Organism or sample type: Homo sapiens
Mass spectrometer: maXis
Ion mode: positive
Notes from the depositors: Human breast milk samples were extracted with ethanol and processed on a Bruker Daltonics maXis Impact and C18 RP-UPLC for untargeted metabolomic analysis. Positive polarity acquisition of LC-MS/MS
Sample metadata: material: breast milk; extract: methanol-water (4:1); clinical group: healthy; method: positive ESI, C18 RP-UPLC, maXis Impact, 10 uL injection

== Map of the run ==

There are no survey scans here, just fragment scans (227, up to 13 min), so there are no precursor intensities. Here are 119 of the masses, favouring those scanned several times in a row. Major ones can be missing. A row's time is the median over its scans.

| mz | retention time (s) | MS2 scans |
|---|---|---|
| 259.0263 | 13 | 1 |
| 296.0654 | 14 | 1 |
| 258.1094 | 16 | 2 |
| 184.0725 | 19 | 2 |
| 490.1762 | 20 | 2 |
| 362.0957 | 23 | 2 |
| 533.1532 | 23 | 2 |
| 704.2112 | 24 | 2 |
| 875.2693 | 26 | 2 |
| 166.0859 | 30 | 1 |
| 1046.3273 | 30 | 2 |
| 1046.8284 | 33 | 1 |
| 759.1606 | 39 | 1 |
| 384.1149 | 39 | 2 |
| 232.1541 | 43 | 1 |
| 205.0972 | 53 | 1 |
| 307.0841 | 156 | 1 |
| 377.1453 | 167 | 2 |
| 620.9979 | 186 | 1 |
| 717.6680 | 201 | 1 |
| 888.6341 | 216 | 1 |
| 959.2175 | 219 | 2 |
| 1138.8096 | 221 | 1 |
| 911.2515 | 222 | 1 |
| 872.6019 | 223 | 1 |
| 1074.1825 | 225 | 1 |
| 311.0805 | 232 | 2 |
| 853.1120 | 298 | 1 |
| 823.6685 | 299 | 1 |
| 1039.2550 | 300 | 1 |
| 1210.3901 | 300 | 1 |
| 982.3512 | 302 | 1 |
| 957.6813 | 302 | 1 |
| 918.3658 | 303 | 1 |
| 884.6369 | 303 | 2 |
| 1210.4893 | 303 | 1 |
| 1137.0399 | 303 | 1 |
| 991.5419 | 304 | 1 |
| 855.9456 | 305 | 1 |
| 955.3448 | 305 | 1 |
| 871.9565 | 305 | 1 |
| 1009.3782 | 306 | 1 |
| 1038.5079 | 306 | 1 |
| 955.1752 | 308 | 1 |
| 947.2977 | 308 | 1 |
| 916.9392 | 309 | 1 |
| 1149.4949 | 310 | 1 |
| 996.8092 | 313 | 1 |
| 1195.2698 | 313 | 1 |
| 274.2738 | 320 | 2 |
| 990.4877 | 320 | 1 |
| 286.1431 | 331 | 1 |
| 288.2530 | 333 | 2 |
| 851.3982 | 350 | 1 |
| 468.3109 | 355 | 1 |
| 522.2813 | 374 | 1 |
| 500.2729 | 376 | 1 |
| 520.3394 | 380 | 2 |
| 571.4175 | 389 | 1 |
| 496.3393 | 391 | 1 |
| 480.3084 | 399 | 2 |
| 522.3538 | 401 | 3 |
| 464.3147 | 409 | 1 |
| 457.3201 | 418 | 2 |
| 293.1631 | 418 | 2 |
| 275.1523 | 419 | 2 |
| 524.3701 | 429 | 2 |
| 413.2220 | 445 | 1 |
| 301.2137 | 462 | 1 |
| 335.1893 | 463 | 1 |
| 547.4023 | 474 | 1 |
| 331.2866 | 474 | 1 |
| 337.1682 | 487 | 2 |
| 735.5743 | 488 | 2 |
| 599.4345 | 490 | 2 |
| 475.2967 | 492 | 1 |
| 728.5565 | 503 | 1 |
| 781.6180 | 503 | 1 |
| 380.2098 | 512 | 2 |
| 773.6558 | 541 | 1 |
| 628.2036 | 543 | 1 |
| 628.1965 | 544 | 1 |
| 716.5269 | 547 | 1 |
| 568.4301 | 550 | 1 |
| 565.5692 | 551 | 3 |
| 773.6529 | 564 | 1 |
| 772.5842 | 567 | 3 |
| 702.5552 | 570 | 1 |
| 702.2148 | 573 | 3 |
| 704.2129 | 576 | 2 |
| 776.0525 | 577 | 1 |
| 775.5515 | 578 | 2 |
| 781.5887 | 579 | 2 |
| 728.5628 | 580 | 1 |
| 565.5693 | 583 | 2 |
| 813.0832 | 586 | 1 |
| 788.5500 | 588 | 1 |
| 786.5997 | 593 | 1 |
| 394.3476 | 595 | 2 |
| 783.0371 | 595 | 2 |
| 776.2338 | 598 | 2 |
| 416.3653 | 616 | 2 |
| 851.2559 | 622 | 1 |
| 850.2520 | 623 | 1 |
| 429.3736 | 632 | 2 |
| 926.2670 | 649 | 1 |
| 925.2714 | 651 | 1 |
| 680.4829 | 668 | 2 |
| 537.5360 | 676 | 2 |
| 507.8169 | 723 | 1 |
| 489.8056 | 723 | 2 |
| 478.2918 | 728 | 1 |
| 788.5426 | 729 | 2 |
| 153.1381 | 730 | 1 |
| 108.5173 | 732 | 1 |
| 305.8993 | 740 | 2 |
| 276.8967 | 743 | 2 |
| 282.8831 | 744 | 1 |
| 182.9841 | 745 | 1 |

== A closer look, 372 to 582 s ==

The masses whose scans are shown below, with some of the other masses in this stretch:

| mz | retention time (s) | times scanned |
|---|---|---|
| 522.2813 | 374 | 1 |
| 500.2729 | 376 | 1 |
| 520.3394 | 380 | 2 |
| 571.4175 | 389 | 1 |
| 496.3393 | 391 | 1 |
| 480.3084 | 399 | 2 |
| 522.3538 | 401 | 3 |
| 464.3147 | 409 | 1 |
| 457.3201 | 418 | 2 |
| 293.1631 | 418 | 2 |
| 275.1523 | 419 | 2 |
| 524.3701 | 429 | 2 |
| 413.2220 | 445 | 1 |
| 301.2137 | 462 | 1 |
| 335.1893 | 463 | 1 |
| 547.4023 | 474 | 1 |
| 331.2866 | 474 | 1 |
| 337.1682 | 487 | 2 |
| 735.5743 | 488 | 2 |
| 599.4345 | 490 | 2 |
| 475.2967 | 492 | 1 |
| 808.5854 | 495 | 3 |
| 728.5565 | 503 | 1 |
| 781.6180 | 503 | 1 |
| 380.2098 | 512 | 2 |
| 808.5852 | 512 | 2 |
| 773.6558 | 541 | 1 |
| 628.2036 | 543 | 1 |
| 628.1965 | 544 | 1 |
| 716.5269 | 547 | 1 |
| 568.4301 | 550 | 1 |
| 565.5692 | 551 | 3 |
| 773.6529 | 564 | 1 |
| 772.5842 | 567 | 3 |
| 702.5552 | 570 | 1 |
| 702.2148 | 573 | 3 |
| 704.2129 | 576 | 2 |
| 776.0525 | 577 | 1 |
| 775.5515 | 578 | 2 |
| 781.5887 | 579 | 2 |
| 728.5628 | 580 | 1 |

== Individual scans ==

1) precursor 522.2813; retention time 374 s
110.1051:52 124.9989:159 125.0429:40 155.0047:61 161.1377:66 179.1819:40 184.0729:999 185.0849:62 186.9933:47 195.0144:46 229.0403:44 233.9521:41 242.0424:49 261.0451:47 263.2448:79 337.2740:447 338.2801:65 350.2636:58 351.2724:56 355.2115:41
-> C24H45NO9P+; most likely C24H44NO9P as [M+H]+. No structure assigned.
Peak formulas, by exact mass:
- 124.9989 C2H6O4P+
- 184.0729 C5H15NO4P+
- 242.0424 C6H13NO7P+
- 337.2740 C21H37O3+
- 351.2724 C18H39O6+
- 355.2115 C19H31O6+

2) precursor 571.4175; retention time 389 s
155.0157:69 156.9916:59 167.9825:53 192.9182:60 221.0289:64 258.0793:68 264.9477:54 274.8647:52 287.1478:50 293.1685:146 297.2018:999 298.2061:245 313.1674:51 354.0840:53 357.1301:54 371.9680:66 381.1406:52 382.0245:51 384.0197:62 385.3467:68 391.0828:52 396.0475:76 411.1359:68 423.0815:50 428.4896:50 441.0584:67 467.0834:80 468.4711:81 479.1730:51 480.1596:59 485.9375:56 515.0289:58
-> Composition C30H60NaO8+; not identified further. A better scan would help confirm this.
Peak formulas, by exact mass:
- 287.1478 C14H23O6+
- 297.2018 C15H30NaO4+
- 385.3467 C27H45O+

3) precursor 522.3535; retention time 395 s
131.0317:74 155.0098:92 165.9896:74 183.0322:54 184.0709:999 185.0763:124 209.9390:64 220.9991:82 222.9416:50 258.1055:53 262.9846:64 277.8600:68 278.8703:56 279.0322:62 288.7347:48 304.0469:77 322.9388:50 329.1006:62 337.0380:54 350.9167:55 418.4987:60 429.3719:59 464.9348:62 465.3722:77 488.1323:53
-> Composition C26H53NO7P+; not identified further.

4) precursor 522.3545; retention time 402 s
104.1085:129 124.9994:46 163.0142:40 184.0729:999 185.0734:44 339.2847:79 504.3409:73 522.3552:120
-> Composition C26H53NO7P+; not identified further. A better scan would help confirm this.
Peak formulas, by exact mass:
- 124.9994 C2H6O4P+
- 184.0729 C5H15NO4P+
- 522.3552 C26H53NO7P+ (precursor)

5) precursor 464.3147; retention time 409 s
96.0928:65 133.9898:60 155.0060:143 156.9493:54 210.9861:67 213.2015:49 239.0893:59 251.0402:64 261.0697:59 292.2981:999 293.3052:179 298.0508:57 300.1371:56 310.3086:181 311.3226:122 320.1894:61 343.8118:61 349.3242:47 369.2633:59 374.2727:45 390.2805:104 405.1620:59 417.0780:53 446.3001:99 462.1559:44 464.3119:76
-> Tentatively the lipid LPE O-18:2 (C23H46NO6P, [M+H]+). A better scan would help confirm this.
Peak formulas, by exact mass:
- 292.2981 C20H38N+
- 310.3086 C20H40NO+
- 446.3001 C23H45NO5P+ (loss of H2O)
- 464.3119 C23H47NO6P+ (precursor)

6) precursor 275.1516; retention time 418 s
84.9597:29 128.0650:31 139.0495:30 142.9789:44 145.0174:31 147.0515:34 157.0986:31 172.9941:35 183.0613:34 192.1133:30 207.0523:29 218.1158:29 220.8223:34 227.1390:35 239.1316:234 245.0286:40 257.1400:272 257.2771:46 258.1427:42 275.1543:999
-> Neutral losses: H2O to 257.1400, 2 H2O to 239.1316. Formula: undetermined. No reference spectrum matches.

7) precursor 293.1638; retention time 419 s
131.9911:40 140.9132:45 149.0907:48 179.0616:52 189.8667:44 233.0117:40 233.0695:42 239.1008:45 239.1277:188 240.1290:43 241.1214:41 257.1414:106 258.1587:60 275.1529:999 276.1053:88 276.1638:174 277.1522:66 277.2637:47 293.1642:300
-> Neutral losses: H2O to 275.1529. Tentative formulas, best first: C19H21N2O+ 0.82. If right, neutral C19H20N2O, [M+H]+. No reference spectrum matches.

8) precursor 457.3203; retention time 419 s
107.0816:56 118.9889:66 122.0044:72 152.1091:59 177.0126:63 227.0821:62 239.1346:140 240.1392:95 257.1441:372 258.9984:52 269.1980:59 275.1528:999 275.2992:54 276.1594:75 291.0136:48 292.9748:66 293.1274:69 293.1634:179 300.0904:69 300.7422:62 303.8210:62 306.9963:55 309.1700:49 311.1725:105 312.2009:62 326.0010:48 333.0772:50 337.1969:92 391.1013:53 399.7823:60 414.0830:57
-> Tentative composition C31H41N2O+.
Peak formulas, by exact mass:
- 275.1528 C19H19N2+
- 293.1634 C19H21N2O+

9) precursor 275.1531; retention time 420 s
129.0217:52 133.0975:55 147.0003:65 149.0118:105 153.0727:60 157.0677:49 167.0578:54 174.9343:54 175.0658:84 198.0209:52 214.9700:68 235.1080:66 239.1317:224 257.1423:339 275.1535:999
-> Neutral losses: H2O to 257.1423, 2 H2O to 239.1317. Formula: undetermined. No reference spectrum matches.

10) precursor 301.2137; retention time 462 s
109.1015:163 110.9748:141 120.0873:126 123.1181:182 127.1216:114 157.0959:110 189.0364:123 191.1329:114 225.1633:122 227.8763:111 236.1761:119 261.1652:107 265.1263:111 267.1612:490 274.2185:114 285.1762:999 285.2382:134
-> Tentative composition C18H30NaO2+. A better scan would help confirm this. Much of the strong signal is not assigned to this ion.

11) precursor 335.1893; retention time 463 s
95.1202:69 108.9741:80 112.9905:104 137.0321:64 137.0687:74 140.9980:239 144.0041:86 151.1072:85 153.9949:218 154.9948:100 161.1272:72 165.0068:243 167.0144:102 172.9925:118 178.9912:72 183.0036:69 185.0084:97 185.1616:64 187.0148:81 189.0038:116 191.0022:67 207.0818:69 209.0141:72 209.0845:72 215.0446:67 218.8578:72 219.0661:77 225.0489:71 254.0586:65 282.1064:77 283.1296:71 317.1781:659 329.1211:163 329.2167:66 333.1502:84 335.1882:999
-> Neutral losses: H2O to 317.1781. Small ions: 151.1072 C5H15N2O3+. Formula: undetermined. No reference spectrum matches.

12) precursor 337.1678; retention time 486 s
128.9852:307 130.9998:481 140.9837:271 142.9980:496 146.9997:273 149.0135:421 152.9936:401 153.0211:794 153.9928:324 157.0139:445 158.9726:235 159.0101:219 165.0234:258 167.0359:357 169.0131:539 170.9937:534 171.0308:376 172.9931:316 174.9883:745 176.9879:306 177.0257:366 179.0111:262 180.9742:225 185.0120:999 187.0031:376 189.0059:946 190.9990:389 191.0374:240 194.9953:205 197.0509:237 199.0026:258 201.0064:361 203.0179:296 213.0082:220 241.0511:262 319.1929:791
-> Reads as metal adduct ion. A better scan would help confirm this.

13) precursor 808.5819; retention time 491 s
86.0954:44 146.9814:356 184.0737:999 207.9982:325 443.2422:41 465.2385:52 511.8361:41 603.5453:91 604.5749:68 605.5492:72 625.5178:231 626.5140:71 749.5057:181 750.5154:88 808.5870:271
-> Tentative composition C44H84NNaO8P+.
Peak formulas, by exact mass:
- 86.0954 C5H12N+
- 146.9814 C2H5NaO4P+
- 207.9982 C3H8NNaO6P+
- 465.2385 C23H39NaO6P+
- 749.5057 C41H75NaO8P+ (loss of C3H9N)
- 808.5870 C44H84NNaO8P+ (precursor)

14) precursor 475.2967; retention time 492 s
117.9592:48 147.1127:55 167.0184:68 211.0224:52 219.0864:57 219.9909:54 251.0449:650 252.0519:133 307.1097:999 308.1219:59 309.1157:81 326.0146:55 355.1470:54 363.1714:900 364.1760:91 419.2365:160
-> [M+H]+ of C28H43O4P; best candidate, uncertain: bis(2,4-ditert-butylphenyl) hydrogen phosphate, CC(C)(C)c1ccc(OP(=O)(O)Oc2ccc(C(C)(C)C)cc2C(C)(C)C)c(C(C)(C)C)c1. A better scan would help confirm this.
Possible structures for C28H43O4P [M+H]+ (probability):
- bis(2,4-ditert-butylphenyl) hydrogen phosphate, CC(C)(C)c1ccc(OP(=O)(O)Oc2ccc(C(C)(C)C)cc2C(C)(C)C)c(C(C)(C)C)c1 0.65
- other 0.35
Peak formulas, by exact mass:
- 307.1097 C16H20O4P+
- 363.1714 C20H28O4P+

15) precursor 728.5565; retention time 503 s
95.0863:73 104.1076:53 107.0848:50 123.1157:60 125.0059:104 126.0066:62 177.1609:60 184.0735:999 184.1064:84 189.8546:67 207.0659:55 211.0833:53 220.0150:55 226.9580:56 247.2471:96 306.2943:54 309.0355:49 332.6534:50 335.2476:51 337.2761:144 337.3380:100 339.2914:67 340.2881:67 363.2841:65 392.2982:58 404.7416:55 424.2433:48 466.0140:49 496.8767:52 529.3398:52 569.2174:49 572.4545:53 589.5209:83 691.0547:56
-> Tentative composition C41H79NO7P+.
Peak formulas, by exact mass:
- 95.0863 C7H11+
- 104.1076 C5H14NO+
- 107.0848 C8H11+
- 123.1157 C9H15+
- 184.0735 C5H15NO4P+
- 220.0150 C10H7NO3P+
- 337.2761 C24H35N+•
- 424.2433 C19H39NO7P+
- 589.5209 C38H69O4+

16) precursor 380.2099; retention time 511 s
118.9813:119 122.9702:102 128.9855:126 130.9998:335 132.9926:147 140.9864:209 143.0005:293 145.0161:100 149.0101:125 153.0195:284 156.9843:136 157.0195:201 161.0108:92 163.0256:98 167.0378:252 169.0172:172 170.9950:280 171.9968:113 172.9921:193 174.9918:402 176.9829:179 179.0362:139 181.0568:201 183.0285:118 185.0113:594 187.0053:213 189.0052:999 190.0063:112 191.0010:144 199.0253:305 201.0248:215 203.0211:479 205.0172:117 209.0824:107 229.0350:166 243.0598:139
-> Reads as metal adduct ion.

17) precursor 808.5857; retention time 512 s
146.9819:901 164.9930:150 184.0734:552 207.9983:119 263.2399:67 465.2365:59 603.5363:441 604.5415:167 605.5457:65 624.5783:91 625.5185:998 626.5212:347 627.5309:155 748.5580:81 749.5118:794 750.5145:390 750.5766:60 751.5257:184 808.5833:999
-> Composition C44H84NNaO8P+; not identified further.
Peak formulas, by exact mass:
- 146.9819 C2H5NaO4P+
- 164.9930 C2H7NaO5P+
- 207.9983 C3H8NNaO6P+
- 465.2365 C23H39NaO6P+
- 748.5580 C42H80NNaO6P+ (loss of C2H4O2)
- 749.5118 C41H75NaO8P+ (loss of C3H9N)
- 751.5257 C41H77NaO8P+ (loss of C3H7N)
- 808.5833 C44H84NNaO8P+ (precursor)

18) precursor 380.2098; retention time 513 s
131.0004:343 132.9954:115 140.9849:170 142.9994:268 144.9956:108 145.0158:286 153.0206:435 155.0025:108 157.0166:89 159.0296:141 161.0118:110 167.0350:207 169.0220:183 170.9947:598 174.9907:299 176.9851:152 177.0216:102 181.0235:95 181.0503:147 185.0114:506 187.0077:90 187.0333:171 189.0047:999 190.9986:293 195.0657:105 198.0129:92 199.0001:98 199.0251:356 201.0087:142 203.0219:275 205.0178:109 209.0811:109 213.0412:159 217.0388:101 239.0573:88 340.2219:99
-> Reads as metal adduct ion.

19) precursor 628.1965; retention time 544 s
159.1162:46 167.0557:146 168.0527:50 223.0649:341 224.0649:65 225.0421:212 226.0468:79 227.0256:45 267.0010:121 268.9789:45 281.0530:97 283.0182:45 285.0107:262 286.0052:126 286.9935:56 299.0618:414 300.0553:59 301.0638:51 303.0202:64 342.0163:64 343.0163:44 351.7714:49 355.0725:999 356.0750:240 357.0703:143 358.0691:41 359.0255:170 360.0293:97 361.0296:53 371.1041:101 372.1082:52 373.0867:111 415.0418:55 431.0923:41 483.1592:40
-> Reads as siloxane background ion.

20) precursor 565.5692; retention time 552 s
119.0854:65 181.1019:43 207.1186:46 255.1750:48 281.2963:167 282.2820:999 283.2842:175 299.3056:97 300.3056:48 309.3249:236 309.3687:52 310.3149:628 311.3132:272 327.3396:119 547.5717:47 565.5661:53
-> Tentative composition C36H73N2O2+. A better scan would help confirm this. Much of the strong signal is not assigned to this ion.

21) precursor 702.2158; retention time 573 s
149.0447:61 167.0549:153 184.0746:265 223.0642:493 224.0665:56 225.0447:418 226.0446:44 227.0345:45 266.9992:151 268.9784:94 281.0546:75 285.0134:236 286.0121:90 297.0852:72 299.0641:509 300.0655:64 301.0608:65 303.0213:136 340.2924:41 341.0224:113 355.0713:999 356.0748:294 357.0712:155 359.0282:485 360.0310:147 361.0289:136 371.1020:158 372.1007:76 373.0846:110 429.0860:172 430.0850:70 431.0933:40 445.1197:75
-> Reads as siloxane background ion.

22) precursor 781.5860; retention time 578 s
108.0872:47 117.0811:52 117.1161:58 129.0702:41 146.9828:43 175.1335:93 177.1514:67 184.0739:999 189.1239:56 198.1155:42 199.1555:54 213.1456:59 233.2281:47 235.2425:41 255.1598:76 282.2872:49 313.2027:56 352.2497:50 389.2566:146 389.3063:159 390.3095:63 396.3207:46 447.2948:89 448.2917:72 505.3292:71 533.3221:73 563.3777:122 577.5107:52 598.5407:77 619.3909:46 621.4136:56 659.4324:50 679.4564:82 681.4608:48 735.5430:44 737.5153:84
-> Tentative composition C44H82N2O7P+. This ion alone may not settle the call.
Peak formulas, by exact mass:
- 129.0702 C10H9+
- 175.1335 C9H19O3+
- 184.0739 C5H15NO4P+
- 189.1239 C8H17N2O3+
- 235.2425 C17H31+
- 255.1598 C14H23O4+
- 505.3292 C26H50O7P+
- 681.4608 C37H66N2O7P+
- 735.5430 C42H76N2O6P+ (loss of C2H6O)

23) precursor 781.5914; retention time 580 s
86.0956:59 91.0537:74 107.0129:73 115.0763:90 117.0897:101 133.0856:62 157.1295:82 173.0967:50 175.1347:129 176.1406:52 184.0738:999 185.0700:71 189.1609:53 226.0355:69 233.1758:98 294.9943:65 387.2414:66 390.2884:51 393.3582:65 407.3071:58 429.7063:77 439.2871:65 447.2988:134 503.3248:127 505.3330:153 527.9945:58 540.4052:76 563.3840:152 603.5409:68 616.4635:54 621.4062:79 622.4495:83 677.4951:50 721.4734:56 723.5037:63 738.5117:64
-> Small ions: 133.0856 C6H13O3+, 91.0537 C7H7+, 86.0956 C5H12N+. Formula: undetermined. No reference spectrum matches.

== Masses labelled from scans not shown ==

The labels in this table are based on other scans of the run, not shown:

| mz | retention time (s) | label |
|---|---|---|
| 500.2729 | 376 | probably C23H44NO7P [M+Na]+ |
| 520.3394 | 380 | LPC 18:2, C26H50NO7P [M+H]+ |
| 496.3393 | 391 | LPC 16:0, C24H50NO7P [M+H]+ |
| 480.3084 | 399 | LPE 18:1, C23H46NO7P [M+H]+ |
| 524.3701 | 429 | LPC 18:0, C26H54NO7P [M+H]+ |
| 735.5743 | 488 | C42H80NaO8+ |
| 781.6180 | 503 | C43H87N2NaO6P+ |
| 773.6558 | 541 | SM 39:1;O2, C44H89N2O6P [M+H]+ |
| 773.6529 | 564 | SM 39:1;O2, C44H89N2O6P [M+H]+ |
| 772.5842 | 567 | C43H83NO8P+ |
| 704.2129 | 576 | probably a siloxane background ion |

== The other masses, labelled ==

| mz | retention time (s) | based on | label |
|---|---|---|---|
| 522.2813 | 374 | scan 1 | probably C24H44NO9P [M+H]+ |
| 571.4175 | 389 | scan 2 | probably C30H60NaO8+ |
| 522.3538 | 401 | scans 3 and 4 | probably C26H53NO7P+ |
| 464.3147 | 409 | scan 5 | tentatively LPE O-18:2, C23H46NO6P [M+H]+ |
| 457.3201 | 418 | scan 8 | tentatively C31H41N2O+ |
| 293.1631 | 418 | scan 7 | unlabelled |
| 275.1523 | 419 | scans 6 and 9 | unlabelled |
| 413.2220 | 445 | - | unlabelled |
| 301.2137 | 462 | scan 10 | tentatively C18H30NaO2+ (the spectrum may be mixed) |
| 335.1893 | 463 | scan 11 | unlabelled |
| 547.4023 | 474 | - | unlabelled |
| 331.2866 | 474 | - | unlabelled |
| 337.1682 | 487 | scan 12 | probably a metal adduct ion |
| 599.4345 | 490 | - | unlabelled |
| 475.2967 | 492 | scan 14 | tentatively bis(2,4-ditert-butylphenyl) hydrogen phosphate, C28H43O4P [M+H]+, usually a lab contaminant |
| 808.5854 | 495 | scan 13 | tentatively C44H84NNaO8P+ |
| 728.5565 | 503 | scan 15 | tentatively C41H79NO7P+ |
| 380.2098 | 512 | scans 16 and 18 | probably a metal adduct ion |
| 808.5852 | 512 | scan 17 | C44H84NNaO8P+ |
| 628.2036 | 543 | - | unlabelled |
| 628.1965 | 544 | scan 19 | probably a siloxane background ion |
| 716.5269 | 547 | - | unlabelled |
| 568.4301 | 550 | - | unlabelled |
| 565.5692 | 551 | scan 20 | tentatively C36H73N2O2+ (the spectrum may be mixed) |
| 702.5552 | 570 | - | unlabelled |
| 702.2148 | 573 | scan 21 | probably a siloxane background ion |
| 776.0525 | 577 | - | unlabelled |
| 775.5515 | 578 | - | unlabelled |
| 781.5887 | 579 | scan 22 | tentatively C44H82N2O7P+ |
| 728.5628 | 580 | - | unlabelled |